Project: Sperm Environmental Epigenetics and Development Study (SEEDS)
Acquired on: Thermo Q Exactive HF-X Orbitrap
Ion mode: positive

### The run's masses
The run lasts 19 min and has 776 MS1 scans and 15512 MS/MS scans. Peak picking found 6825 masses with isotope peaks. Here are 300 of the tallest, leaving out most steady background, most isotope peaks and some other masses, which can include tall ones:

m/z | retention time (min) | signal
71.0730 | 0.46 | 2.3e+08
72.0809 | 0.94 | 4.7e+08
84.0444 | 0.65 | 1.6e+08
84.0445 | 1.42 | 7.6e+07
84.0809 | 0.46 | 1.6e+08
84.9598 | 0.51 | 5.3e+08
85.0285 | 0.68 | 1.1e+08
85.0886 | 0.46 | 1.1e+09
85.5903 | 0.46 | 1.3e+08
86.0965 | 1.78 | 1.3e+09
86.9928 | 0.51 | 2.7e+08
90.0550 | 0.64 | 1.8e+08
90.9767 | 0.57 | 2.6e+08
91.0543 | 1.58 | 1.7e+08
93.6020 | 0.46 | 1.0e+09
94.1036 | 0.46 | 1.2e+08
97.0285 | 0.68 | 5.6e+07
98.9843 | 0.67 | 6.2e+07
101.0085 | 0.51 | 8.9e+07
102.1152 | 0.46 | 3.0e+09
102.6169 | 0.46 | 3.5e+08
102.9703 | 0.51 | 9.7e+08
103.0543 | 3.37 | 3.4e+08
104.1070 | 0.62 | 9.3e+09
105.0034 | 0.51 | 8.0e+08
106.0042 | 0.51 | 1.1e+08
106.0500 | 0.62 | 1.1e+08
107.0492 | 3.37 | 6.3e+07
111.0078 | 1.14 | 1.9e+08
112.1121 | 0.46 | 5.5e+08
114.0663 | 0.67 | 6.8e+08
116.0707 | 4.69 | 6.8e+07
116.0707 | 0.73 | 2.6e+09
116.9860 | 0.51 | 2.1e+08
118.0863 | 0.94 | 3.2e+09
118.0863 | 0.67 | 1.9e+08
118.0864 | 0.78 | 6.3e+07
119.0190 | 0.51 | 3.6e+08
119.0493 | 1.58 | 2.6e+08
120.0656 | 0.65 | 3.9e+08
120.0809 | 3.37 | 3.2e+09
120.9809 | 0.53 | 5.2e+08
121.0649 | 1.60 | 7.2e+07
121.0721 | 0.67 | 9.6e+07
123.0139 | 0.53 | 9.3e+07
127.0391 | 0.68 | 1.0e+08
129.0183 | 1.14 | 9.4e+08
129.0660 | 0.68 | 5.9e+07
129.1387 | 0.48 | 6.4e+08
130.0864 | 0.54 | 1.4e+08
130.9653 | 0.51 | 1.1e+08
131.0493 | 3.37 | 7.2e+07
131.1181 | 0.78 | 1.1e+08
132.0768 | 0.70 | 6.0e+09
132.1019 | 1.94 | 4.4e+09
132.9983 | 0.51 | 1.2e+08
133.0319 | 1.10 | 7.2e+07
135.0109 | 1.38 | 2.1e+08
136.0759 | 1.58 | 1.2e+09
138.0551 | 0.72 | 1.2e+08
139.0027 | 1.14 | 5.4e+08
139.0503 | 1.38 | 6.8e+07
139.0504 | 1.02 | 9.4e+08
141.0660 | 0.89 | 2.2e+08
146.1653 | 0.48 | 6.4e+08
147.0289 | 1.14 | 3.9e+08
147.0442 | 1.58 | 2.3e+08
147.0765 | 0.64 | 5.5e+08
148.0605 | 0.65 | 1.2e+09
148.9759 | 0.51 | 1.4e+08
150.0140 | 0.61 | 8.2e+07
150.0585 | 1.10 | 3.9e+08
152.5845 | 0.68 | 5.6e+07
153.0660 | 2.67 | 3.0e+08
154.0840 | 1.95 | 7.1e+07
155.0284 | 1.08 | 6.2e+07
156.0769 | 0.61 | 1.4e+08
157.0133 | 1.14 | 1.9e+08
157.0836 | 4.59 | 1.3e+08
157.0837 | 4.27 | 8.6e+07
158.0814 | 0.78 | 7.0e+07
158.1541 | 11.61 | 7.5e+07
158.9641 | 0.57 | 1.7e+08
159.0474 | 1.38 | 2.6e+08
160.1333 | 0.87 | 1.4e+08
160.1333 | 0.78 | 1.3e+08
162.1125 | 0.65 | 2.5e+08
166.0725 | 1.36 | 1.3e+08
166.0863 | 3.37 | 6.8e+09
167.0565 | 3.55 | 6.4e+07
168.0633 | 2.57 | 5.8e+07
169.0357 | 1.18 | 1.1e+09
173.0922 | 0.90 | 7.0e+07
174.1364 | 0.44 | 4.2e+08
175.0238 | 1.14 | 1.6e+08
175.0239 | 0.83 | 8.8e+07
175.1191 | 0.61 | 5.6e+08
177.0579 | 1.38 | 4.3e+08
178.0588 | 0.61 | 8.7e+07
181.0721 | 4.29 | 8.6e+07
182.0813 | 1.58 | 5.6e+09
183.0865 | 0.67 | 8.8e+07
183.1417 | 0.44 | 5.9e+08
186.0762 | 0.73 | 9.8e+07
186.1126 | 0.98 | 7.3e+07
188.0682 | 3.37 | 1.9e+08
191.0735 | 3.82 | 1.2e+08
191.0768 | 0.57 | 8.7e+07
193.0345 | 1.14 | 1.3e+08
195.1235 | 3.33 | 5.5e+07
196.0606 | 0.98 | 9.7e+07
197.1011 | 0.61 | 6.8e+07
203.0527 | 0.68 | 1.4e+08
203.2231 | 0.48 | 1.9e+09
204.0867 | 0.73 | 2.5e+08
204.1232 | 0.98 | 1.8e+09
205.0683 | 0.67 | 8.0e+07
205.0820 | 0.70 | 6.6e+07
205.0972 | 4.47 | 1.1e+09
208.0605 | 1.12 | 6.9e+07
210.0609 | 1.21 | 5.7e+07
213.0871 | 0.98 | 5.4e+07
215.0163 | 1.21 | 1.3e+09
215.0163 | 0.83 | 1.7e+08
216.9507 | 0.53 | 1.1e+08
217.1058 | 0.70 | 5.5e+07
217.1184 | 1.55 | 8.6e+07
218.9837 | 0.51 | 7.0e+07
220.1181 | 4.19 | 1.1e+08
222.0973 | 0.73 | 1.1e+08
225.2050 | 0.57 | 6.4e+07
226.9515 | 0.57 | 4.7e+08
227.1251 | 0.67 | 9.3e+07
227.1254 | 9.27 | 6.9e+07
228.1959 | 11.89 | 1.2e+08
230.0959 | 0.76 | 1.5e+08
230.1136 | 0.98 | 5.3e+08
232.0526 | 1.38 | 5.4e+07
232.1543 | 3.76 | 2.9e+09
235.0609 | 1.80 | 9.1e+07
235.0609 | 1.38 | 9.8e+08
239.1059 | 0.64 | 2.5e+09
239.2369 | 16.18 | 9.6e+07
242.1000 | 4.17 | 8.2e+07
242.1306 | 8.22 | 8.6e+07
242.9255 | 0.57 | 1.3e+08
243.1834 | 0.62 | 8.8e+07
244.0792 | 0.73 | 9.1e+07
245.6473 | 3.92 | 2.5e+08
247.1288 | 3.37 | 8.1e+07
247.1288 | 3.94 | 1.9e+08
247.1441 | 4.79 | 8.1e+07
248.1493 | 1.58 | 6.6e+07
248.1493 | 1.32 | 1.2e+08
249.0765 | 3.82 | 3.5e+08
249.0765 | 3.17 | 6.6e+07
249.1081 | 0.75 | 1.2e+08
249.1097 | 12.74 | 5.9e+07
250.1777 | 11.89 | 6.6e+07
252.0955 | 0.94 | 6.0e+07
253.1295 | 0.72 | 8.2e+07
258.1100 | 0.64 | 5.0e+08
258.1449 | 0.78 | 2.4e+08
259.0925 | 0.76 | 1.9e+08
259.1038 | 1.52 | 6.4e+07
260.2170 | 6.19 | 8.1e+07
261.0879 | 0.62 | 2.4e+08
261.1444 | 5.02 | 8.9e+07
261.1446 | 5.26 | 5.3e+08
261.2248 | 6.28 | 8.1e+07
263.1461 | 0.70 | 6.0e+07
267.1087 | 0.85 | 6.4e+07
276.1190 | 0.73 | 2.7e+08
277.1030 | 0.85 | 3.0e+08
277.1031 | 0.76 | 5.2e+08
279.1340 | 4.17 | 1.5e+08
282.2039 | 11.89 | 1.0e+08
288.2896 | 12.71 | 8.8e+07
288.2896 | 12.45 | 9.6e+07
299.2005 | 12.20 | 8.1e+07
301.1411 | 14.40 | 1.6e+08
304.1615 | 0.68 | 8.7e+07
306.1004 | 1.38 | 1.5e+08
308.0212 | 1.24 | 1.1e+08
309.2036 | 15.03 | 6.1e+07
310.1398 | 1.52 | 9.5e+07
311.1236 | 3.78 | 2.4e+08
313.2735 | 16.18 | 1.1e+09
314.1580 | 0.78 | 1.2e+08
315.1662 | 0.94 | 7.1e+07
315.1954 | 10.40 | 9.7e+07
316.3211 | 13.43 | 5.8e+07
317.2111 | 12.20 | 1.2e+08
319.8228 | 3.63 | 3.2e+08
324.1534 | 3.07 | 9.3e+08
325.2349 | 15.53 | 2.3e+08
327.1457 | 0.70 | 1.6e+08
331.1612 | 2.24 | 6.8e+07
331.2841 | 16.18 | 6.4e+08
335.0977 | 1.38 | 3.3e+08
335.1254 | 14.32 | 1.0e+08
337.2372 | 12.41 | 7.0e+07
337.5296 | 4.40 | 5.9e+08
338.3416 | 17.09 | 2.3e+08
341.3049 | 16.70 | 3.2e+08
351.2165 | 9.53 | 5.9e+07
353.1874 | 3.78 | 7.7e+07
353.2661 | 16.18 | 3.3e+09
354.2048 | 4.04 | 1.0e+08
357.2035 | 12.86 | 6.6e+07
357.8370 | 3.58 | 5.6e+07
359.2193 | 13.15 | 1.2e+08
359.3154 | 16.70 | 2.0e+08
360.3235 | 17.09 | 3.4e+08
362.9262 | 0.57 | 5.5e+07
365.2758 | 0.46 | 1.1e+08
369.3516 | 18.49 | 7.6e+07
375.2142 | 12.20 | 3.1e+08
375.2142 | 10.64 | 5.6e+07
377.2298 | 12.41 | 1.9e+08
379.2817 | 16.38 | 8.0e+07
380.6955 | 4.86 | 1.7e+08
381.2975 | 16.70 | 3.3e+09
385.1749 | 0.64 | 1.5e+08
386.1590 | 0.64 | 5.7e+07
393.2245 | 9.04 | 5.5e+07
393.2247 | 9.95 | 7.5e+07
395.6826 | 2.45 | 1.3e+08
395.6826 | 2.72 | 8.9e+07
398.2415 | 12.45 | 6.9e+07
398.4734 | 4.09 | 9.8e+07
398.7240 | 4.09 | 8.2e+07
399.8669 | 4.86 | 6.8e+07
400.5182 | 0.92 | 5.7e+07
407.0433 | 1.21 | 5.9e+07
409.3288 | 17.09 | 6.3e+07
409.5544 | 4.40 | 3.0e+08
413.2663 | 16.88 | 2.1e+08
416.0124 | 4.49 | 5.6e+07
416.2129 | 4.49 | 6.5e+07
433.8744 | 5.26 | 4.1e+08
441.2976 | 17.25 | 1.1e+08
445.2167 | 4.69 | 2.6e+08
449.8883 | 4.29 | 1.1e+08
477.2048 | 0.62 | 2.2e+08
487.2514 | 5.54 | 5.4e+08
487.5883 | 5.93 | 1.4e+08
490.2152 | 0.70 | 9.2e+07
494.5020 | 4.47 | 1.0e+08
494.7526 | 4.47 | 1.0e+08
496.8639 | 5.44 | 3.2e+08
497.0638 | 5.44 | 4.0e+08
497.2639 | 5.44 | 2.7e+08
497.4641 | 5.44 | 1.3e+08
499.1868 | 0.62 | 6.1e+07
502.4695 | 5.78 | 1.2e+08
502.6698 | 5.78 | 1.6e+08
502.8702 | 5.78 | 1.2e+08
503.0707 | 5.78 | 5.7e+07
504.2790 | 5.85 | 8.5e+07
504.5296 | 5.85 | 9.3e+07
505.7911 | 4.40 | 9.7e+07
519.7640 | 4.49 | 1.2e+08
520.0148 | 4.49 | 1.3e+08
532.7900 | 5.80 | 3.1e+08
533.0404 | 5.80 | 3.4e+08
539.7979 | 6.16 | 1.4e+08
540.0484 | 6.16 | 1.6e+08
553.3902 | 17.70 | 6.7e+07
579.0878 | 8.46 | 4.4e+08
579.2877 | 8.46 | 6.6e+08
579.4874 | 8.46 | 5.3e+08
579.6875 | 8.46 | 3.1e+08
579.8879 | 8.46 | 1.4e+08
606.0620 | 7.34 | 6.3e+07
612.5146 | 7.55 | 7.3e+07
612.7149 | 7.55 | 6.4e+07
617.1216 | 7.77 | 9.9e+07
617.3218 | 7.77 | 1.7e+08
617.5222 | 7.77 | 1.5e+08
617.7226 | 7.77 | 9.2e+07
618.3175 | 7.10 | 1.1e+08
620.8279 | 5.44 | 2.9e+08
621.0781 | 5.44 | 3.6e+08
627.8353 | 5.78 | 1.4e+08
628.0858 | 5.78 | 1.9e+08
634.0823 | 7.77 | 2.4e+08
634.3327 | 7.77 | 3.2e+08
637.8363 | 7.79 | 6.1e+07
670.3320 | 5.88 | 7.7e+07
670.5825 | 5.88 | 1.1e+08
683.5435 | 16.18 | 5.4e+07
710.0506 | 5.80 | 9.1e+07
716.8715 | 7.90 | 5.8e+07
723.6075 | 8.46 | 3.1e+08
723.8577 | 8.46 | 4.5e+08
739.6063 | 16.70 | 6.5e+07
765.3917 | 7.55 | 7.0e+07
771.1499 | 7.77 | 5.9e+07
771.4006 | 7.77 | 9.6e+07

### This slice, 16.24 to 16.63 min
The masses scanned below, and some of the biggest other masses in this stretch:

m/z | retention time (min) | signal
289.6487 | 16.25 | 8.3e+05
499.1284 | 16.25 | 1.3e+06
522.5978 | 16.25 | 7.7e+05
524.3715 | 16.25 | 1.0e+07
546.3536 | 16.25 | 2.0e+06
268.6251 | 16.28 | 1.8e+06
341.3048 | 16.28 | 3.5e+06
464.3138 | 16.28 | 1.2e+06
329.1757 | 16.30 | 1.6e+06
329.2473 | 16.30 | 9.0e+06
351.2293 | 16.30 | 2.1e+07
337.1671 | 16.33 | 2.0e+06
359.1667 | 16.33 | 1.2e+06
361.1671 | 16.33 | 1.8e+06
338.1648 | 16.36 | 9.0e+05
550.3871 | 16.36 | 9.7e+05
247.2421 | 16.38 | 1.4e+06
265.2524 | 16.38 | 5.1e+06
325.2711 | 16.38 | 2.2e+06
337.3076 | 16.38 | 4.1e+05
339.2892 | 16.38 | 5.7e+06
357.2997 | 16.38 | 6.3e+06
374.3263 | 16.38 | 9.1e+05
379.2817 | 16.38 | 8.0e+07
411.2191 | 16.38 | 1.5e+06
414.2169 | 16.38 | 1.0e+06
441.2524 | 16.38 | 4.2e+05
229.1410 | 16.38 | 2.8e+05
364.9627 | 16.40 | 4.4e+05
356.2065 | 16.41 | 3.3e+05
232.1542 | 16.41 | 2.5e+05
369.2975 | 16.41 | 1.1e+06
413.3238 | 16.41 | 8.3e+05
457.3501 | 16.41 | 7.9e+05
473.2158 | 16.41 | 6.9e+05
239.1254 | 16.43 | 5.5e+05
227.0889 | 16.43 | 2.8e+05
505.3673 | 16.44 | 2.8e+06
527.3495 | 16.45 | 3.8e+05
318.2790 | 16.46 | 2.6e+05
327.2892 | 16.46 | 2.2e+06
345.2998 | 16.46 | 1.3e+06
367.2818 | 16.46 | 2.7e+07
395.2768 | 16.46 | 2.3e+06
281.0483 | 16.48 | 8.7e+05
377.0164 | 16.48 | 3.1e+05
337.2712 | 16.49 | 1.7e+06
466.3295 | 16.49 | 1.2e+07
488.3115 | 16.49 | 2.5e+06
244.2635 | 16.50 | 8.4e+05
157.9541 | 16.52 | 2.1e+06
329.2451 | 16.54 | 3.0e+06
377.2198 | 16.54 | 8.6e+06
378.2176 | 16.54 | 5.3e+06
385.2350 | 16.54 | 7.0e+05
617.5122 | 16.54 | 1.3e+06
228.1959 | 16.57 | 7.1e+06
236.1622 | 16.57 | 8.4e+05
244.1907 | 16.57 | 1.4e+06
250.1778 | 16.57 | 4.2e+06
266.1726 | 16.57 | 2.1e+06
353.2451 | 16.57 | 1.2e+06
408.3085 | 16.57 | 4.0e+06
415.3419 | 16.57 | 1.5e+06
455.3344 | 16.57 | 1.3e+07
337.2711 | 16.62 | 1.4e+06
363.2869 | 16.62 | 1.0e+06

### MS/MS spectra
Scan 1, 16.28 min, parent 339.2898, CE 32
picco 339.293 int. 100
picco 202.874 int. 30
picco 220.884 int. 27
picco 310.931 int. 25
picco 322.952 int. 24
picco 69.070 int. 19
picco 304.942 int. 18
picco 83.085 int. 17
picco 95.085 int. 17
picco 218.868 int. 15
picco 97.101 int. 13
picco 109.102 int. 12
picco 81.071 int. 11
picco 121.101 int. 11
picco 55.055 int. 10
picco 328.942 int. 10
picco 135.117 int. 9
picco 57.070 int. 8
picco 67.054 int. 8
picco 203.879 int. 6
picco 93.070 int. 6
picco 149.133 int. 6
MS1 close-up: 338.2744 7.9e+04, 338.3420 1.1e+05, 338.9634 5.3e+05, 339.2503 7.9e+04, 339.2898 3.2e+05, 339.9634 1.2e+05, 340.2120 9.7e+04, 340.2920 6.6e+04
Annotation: Fragments with one fitting formula: 135.117 C10H15+, 121.101 C9H13+, 109.102 C8H13+, 97.101 C7H13+, 95.085 C7H11+, 93.070 C7H9+, 83.085 C6H11+, 69.070 C5H9+, 67.054 C5H7+, 57.070 C4H9+. No formula scored well. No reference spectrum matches. The spectrum may be mixed.

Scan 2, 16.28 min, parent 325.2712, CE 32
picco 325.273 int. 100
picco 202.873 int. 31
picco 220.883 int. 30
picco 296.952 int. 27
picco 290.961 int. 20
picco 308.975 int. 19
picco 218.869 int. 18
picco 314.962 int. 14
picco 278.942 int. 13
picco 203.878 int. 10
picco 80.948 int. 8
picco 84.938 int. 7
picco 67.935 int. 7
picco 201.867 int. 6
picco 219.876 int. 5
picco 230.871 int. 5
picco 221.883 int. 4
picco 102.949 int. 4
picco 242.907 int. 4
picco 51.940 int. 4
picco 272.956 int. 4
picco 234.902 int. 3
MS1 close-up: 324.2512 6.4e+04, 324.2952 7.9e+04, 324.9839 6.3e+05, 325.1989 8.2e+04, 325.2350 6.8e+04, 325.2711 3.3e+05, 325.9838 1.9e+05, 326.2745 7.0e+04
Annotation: No formula scored well. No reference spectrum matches. The spectrum may be mixed.

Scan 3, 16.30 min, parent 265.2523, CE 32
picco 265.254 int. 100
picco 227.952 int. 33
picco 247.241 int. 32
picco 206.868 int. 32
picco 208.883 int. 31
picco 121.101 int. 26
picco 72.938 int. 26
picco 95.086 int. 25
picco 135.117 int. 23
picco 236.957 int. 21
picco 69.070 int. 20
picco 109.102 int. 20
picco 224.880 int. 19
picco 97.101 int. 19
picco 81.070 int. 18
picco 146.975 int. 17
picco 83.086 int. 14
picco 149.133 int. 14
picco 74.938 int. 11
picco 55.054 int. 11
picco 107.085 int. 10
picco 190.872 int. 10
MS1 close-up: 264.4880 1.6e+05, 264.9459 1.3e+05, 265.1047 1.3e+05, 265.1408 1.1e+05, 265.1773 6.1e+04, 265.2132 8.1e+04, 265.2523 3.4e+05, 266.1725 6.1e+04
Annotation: Composition C18H33O+; not identified further. The spectrum may be mixed.

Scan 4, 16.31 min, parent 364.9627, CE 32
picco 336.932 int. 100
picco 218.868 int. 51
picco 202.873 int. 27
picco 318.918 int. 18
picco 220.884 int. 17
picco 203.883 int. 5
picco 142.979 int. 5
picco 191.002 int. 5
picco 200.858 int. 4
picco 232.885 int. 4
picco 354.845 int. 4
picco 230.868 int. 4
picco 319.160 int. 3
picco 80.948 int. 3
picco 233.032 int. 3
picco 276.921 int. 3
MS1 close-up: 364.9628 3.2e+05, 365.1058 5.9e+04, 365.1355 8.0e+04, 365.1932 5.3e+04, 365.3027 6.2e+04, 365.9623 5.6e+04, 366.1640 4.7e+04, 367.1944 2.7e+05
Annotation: Reads as inorganic or metal-containing ion.

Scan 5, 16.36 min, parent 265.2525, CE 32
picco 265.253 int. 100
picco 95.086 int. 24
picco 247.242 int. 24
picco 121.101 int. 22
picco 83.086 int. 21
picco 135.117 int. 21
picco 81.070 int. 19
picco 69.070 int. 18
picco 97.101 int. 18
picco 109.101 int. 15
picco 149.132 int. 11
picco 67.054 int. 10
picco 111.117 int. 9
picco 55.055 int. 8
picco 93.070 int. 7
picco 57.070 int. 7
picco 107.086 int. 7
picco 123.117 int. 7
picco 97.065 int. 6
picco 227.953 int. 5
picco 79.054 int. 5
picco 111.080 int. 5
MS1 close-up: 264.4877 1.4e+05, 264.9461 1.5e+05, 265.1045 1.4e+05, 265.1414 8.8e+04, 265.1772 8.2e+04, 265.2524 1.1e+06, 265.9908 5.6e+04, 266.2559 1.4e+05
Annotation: Composition C18H33O+; not identified further. Likely class: Fatty Acyls.
Annotated peaks: 55.055 C4H7+; 57.070 C4H9+; 67.054 C5H7+; 69.070 C5H9+; 79.054 C6H7+; 81.070 C6H9+; 83.086 C6H11+; 93.070 C7H9+; 95.086 C7H11+; 97.065 C6H9O+; 97.101 C7H13+; 107.086 C8H11+; 109.101 C8H13+; 111.080 C7H11O+; 111.117 C8H15+; 121.101 C9H13+; 123.117 C9H15+; 135.117 C10H15+; 149.132 C11H17+; 247.242 C18H31+; 265.253 C18H33O+ precursor

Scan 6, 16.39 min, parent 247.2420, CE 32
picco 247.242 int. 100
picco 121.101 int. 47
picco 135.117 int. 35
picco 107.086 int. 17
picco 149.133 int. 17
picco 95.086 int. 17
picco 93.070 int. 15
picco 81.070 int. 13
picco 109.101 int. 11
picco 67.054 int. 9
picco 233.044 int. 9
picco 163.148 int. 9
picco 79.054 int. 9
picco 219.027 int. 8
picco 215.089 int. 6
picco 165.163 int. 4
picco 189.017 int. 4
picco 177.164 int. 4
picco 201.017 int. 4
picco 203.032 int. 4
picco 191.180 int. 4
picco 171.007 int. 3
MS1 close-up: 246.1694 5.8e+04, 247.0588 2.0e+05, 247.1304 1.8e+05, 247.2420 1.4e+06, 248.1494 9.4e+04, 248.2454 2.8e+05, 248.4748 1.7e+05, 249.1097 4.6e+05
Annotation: Composition C18H31+; not identified further.
Annotated peaks: 67.054 C5H7+; 79.054 C6H7+; 81.070 C6H9+; 93.070 C7H9+; 95.086 C7H11+; 107.086 C8H11+; 109.101 C8H13+; 121.101 C9H13+; 135.117 C10H15+; 149.133 C11H17+; 163.148 C12H19+; 165.163 C12H21+; 177.164 C13H21+; 191.180 C14H23+; 247.242 C18H31+ precursor

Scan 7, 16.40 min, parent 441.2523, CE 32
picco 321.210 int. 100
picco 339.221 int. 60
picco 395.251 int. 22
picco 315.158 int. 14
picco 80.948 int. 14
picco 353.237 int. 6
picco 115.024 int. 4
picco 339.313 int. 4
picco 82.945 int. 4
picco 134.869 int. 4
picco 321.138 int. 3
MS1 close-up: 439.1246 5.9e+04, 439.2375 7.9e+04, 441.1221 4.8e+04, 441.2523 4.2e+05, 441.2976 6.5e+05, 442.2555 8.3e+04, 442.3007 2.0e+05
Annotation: Candidate ion formulas, none certain: C20H43O6P2+ 0.39. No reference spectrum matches. The spectrum may be mixed.

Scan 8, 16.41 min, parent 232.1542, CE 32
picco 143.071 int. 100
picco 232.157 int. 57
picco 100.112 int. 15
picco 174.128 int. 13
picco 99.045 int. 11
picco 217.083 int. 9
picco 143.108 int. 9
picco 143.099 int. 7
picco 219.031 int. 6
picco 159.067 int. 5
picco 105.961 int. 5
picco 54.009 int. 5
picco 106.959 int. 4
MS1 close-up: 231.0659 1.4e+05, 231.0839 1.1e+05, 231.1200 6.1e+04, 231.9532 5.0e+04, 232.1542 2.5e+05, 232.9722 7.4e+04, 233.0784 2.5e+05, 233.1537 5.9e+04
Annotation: Mass differences fit C5H8O4 to 100.112. Candidate ion formulas, none certain: C11H22NO4+ 0.63. If C11H22NO4+: assigned ions: 143.108 C8H15O2+, 143.071 C7H11O3+, 100.112 C6H14N+, 99.045 C5H7O2+. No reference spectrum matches.

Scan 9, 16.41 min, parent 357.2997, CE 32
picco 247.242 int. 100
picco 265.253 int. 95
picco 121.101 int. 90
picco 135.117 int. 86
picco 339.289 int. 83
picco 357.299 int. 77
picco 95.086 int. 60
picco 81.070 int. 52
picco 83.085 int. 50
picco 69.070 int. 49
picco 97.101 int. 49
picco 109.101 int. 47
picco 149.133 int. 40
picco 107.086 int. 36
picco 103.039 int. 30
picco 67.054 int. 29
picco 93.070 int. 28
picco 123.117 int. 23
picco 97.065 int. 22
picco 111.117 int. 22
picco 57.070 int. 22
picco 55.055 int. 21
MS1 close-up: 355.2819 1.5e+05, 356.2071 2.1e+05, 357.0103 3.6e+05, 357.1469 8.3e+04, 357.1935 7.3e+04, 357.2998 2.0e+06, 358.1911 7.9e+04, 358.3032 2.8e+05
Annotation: [M+H]+ of MG 18:1, C21H40O4; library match, given at the level the spectrum supports. Compound class: monoacylglycerol.
Annotated peaks: 55.055 C4H7+; 57.070 C4H9+; 67.054 C5H7+; 69.070 C5H9+; 81.070 C6H9+; 83.085 C6H11+; 93.070 C7H9+; 95.086 C7H11+; 97.065 C6H9O+; 97.101 C7H13+; 107.086 C8H11+; 109.101 C8H13+; 111.117 C8H15+; 121.101 C9H13+; 123.117 C9H15+; 135.117 C10H15+; 149.133 C11H17+; 247.242 C18H31+; 265.253 C18H33O+; 339.289 C21H39O3+; 357.299 C21H41O4+ precursor

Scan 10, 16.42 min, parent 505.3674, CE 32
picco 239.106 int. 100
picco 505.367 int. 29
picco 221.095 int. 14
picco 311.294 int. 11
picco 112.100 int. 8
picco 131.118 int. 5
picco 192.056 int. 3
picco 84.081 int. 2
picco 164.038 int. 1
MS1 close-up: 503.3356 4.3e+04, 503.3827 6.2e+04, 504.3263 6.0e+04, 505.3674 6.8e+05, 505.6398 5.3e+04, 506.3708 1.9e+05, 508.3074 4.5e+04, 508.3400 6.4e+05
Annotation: Likely formula C26H52N2O5S ([M+H]+, ion C26H53N2O5S+).
Chance of each structure for C26H52N2O5S [M+H]+: CCCCCCCCCCCCCCCCCC(=O)OCCN1CCN(CCS(=O)(=O)O)CC1 (in silico) 21%; none of these 79%
Annotated peaks: 131.118 C6H15N2O+; 311.294 C20H39O2+; 505.367 C26H53N2O5S+ precursor

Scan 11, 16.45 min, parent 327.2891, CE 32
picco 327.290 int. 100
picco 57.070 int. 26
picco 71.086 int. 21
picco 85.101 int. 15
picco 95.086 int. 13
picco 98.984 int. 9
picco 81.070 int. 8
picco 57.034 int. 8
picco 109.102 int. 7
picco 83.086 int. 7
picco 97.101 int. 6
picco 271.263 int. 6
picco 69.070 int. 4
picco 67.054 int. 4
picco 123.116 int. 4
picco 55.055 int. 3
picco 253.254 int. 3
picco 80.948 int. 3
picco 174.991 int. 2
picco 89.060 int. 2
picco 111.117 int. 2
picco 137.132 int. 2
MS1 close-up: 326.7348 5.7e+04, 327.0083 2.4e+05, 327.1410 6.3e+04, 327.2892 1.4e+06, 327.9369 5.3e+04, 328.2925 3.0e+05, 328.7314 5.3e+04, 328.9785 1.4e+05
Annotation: Composition C20H39O3+; not identified further. Likely class: Glycerolipids.
Annotated peaks: 55.055 C4H7+; 57.034 C3H5O+; 57.070 C4H9+; 67.054 C5H7+; 69.070 C5H9+; 71.086 C5H11+; 81.070 C6H9+; 83.086 C6H11+; 85.101 C6H13+; 95.086 C7H11+; 97.101 C7H13+; 109.102 C8H13+; 111.117 C8H15+; 123.116 C9H15+; 137.132 C10H17+; 271.263 C17H35O2+; 327.290 C20H39O3+ precursor

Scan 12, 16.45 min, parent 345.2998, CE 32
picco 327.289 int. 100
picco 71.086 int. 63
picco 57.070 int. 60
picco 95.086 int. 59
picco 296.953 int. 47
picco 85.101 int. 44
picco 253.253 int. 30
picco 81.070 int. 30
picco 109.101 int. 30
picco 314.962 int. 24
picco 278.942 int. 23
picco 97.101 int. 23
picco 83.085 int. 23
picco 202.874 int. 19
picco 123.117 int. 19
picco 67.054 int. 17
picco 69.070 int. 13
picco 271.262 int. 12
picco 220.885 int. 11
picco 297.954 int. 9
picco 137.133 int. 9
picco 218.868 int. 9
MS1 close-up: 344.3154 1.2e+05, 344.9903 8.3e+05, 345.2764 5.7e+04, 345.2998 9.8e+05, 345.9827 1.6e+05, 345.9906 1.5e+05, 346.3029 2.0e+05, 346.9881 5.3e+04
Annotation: Probably MG 17:0, C20H40O4, as [M+H]+. The spectrum may be mixed.
Annotated peaks: 57.070 C4H9+; 67.054 C5H7+; 69.070 C5H9+; 71.086 C5H11+; 81.070 C6H9+; 83.085 C6H11+; 85.101 C6H13+; 95.086 C7H11+; 97.101 C7H13+; 109.101 C8H13+; 123.117 C9H15+; 137.133 C10H17+; 253.253 C17H33O+; 327.289 C20H39O3+

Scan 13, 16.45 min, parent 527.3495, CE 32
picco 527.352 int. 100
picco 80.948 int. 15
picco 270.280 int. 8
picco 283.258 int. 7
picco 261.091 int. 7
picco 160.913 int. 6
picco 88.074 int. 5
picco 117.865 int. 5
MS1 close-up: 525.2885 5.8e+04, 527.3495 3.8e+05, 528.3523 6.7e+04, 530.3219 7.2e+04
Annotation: Composition C26H52N2NaO5S+; not identified further. This ion alone may not settle the call.

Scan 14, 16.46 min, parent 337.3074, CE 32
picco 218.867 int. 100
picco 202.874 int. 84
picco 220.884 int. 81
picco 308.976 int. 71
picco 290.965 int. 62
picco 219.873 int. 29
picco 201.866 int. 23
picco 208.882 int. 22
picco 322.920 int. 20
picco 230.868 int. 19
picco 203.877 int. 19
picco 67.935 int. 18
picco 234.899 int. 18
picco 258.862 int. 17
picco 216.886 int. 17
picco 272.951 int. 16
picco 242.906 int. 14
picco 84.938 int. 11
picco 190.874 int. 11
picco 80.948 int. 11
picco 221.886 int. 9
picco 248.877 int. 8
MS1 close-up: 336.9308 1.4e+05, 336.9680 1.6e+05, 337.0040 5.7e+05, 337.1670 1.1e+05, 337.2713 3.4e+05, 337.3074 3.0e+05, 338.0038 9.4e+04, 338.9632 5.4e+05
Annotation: No formula scored well. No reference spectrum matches. The spectrum may be mixed.

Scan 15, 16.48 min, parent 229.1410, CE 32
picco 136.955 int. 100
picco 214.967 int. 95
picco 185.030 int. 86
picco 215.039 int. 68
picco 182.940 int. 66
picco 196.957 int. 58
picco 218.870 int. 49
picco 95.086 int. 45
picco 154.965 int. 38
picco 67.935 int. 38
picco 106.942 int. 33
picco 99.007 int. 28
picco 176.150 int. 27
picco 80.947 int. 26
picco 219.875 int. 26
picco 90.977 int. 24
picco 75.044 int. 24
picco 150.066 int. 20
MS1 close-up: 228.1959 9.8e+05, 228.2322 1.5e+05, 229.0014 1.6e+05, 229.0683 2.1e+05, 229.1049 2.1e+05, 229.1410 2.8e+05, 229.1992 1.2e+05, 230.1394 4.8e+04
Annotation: Reads as inorganic or metal-containing ion. This scan alone may not settle the call. The spectrum may be mixed.

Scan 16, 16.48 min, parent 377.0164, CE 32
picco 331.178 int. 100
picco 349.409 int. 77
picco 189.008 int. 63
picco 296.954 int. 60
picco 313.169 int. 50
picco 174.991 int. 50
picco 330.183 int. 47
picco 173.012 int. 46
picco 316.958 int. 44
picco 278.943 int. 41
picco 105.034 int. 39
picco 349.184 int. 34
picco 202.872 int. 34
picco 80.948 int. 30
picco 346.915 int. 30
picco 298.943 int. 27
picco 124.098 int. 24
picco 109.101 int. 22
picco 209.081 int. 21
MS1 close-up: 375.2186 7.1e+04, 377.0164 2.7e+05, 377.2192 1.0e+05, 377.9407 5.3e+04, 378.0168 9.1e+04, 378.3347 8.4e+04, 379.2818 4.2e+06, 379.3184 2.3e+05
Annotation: Reads as inorganic or metal-containing ion. This scan alone may not settle the call.

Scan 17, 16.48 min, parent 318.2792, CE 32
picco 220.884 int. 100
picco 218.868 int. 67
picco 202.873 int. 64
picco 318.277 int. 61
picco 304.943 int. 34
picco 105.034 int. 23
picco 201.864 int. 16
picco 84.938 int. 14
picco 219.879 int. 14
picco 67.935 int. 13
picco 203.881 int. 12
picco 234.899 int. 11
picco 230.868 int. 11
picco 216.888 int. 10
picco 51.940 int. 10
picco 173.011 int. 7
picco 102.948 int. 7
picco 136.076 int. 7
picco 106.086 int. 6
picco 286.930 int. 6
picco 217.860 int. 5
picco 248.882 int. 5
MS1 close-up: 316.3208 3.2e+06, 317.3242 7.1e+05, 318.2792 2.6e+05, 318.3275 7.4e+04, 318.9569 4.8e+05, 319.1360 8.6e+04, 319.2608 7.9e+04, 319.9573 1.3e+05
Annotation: Fragments with one fitting formula: 136.076 C8H10NO+, 106.086 C4H12NO2+. No formula scored well. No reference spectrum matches. The spectrum may be mixed.

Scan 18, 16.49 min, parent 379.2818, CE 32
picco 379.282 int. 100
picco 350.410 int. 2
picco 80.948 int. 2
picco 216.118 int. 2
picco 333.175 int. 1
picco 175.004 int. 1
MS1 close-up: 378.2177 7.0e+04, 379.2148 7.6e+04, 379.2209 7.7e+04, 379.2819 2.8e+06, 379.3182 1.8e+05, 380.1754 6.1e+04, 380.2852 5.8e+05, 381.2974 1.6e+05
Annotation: Elutes with scan 9, and together they fit one molecule, C21H40O4, as [M+H]+ there and [M+Na]+ here. That would make the ion C21H40NaO4+.

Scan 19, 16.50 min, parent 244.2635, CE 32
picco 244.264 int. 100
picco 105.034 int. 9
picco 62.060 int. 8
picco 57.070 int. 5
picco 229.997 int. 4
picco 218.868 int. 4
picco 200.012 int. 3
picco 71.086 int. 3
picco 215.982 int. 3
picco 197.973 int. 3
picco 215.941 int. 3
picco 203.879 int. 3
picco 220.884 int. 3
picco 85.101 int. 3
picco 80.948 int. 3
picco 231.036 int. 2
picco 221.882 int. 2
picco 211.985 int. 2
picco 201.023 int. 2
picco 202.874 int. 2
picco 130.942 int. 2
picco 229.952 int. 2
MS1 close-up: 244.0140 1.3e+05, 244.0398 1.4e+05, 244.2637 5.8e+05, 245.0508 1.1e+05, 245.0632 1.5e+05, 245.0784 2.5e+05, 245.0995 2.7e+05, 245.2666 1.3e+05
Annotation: Likely formula C15H33NO ([M+H]+, ion C15H34NO+).

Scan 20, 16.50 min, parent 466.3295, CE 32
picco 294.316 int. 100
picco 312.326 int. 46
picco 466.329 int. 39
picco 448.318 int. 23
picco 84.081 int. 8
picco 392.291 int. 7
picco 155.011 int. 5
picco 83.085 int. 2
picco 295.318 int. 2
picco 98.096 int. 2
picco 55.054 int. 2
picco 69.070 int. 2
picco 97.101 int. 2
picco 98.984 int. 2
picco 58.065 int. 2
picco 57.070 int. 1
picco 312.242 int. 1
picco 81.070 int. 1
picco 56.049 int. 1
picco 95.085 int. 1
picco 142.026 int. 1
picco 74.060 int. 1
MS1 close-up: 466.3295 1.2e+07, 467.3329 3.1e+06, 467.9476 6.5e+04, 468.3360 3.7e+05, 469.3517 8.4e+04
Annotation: Likely formula C23H48NO6P ([M+H]+, ion C23H49NO6P+). Likely class: Glycerophospholipids.
Annotated peaks: 84.081 C5H10N+; 155.011 C3H8O5P+; 294.316 C20H40N+; 312.326 C20H42NO+; 448.318 C23H47NO5P+; 466.329 C23H49NO6P+ precursor

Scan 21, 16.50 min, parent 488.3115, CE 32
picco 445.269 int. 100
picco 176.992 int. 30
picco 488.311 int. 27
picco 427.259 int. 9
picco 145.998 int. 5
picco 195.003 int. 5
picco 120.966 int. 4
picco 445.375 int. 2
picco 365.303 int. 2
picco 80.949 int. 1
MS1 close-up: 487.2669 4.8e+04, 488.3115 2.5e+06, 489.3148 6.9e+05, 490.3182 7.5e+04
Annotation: Comes out with scan 20, and together they fit one molecule, C23H48NO6P, as [M+H]+ there and [M+Na]+ here. Probably LPE O-18:1, C23H48NO6P, as [M+Na]+.
Annotated peaks: 145.998 C2H6NNaO3P+; 176.992 C3H7NaO5P+; 195.003 C3H9NaO6P+; 427.259 C21H41NaO5P+; 445.269 C21H43NaO6P+; 488.311 C23H48NNaO6P+ precursor

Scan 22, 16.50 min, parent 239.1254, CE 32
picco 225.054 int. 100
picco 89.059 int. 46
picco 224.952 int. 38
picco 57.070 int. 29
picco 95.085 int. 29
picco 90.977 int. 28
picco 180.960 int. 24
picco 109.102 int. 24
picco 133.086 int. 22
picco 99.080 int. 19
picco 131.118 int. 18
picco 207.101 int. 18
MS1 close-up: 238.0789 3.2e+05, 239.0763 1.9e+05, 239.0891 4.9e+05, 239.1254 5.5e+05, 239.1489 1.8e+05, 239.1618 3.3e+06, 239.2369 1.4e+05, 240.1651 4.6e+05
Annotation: Reads as metal adduct ion. This scan alone may not settle the call. The spectrum may be mixed.

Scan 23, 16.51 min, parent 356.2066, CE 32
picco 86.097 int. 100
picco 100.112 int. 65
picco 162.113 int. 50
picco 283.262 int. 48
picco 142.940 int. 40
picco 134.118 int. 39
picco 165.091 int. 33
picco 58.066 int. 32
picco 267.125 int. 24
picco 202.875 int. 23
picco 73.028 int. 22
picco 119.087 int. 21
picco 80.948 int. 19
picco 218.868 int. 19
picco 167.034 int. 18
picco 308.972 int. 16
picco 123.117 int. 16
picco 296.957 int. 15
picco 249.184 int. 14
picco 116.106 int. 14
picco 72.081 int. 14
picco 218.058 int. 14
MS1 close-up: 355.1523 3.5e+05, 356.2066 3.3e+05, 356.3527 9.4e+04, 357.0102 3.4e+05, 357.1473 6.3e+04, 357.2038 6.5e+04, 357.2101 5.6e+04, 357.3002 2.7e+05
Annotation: Candidate ion formulas, none certain: C18H30NO6+ 0.73. If C18H30NO6+: fragment formulas: 167.034 C8H7O4+, 165.091 C10H13O2+, 162.113 C7H16NO3+, 134.118 C6H16NO2+, 123.117 C9H15+, 116.106 C6H14NO+, 100.112 C6H14N+, 86.097 C5H12N+, 73.028 C3H5O2+, 72.081 C4H10N+, 58.066 C3H8N+. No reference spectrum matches.

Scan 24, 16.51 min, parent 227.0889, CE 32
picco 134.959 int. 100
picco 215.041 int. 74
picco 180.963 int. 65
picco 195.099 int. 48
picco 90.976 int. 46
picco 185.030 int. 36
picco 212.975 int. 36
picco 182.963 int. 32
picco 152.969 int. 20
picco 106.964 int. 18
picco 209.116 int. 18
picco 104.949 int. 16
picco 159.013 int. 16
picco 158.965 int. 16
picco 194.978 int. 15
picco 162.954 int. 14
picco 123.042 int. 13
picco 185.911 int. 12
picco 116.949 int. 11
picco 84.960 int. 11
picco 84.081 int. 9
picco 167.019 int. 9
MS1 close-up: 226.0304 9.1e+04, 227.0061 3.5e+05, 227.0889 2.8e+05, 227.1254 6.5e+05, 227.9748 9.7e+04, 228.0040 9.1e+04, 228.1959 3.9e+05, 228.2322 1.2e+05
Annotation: Reads as inorganic or metal-containing ion. The spectrum may be mixed.

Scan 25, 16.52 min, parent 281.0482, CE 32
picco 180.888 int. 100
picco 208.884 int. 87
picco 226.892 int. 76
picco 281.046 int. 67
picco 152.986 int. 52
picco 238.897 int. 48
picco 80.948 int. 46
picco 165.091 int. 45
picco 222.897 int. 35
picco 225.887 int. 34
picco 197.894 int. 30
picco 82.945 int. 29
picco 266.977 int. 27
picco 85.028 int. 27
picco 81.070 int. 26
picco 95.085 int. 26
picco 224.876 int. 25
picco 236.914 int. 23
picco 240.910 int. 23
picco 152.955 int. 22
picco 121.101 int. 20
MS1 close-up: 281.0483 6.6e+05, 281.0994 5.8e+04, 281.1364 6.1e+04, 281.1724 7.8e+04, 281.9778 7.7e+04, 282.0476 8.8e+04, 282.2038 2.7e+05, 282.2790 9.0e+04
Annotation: Reads as inorganic or metal-containing ion.

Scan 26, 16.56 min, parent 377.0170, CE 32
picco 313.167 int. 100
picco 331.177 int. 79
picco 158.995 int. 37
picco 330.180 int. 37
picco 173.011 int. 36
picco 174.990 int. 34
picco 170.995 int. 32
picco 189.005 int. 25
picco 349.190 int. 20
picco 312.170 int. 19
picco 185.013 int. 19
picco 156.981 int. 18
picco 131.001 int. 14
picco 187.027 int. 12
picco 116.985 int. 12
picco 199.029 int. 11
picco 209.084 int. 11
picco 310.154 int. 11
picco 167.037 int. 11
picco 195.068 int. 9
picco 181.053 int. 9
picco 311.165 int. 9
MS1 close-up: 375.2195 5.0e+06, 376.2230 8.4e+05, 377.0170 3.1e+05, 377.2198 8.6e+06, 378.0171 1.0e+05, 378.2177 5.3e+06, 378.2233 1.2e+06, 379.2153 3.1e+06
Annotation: Reads as inorganic or metal-containing ion. This scan alone may not settle the call. The spectrum may be mixed.

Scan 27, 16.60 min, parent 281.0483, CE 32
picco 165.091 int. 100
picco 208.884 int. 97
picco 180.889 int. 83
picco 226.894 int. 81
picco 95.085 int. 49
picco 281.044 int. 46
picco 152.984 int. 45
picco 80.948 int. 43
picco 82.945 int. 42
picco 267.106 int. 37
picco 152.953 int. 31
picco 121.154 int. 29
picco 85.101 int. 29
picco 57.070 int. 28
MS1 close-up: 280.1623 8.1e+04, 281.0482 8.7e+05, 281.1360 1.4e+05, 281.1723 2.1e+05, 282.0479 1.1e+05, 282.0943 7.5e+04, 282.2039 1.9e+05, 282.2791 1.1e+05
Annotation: Reads as inorganic or metal-containing ion.

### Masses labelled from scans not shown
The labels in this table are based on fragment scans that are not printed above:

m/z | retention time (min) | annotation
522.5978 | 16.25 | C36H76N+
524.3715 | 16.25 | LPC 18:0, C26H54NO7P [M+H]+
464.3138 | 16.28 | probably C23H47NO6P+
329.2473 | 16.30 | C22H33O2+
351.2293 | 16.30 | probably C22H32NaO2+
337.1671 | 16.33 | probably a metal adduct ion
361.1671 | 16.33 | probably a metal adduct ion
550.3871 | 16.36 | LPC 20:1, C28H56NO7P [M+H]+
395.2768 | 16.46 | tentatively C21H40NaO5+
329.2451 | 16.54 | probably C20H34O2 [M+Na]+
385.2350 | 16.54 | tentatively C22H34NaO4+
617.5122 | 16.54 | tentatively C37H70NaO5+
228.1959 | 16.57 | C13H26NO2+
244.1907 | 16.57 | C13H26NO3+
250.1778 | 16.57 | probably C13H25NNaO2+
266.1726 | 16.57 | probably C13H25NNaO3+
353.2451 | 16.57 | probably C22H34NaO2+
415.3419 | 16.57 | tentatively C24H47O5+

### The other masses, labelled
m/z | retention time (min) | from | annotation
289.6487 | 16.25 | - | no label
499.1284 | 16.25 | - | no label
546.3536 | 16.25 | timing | probably [M+Na]+ of the molecule that gives 524.3715 (LPC 18:0)
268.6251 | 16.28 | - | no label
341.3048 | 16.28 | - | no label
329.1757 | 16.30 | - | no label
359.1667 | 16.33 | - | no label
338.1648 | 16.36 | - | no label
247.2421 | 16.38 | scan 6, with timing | C18H31+, probably an in-source fragment of the molecule that gives 357.2997 (putatively MG 18:1)
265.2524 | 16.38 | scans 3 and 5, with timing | C18H33O+, probably an in-source fragment of the molecule that gives 357.2997 (putatively MG 18:1)
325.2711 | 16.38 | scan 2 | no label
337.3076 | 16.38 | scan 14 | no label
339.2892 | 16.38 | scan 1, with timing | probably [M+H-H2O]+ of the molecule that gives 357.2997 (putatively MG 18:1)
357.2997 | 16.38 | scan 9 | putatively MG 18:1, C21H40O4 [M+H]+
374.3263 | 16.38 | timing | probably [M+NH4]+ of the molecule that gives 357.2997 (putatively MG 18:1)
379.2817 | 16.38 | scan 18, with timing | probably [M+Na]+ of the molecule that gives 357.2997 (putatively MG 18:1)
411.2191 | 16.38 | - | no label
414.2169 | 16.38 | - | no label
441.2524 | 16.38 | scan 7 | no label
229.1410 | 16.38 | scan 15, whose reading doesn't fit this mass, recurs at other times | no label (perhaps background, or a peak's tail)
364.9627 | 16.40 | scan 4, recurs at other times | probably an inorganic or metal-containing ion (perhaps background, or a peak's tail)
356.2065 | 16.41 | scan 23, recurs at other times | no label (perhaps background, or a peak's tail)
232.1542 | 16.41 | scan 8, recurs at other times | no label (perhaps background, or a peak's tail)
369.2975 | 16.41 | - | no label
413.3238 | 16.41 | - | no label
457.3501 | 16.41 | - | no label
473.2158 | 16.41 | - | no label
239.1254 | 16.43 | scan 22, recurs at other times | probably a metal adduct ion (perhaps background, or a peak's tail)
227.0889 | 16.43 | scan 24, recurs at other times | probably an inorganic or metal-containing ion (perhaps background, or a peak's tail)
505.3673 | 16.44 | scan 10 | probably C26H52N2O5S [M+H]+
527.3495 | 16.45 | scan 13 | probably C26H52N2NaO5S+
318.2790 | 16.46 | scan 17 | no label
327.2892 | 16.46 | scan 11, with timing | probably [M+H-H2O]+ of the molecule that gives 345.2998 (likely MG 17:0)
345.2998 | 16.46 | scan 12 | likely MG 17:0, C20H40O4 [M+H]+ (the spectrum may be mixed)
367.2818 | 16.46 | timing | probably [M+Na]+ of the molecule that gives 345.2998 (likely MG 17:0)
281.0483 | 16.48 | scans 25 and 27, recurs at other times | probably an inorganic or metal-containing ion (perhaps background, or a peak's tail)
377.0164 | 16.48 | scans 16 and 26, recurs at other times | probably an inorganic or metal-containing ion (perhaps background, or a peak's tail)
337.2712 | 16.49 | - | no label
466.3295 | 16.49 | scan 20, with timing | probably [M+H]+ of the molecule that gives 488.3115 (likely LPE O-18:1)
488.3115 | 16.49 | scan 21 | likely LPE O-18:1, C23H48NO6P [M+Na]+
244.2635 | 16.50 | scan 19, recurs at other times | probably C15H33NO [M+H]+ (perhaps background, or a peak's tail)
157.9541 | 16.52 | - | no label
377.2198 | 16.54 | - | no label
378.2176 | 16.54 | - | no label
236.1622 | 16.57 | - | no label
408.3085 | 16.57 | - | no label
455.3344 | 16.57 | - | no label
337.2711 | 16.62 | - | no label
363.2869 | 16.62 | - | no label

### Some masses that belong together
- At 16.25 min, 2 masses probably come from one molecule, LPC 18:0 (C26H54NO7P): 524.3715 [M+H]+ and 546.3536 [M+Na]+.
- At 16.38 min, 6 masses probably come from one molecule, putatively MG 18:1 (C21H40O4): 357.2997 [M+H]+, 379.2817 [M+Na]+, 374.3263 [M+NH4]+, 339.2892 [M+H-H2O]+, 247.2421 fragment and 265.2524 fragment.
- At 16.46 min, 3 masses probably come from one molecule, likely MG 17:0 (C20H40O4): 345.2998 [M+H]+, 367.2818 [M+Na]+ and 327.2892 [M+H-H2O]+.
- At 16.49 min, 2 masses probably come from one molecule, likely LPE O-18:1 (C23H48NO6P): 488.3115 [M+Na]+ and 466.3295 [M+H]+.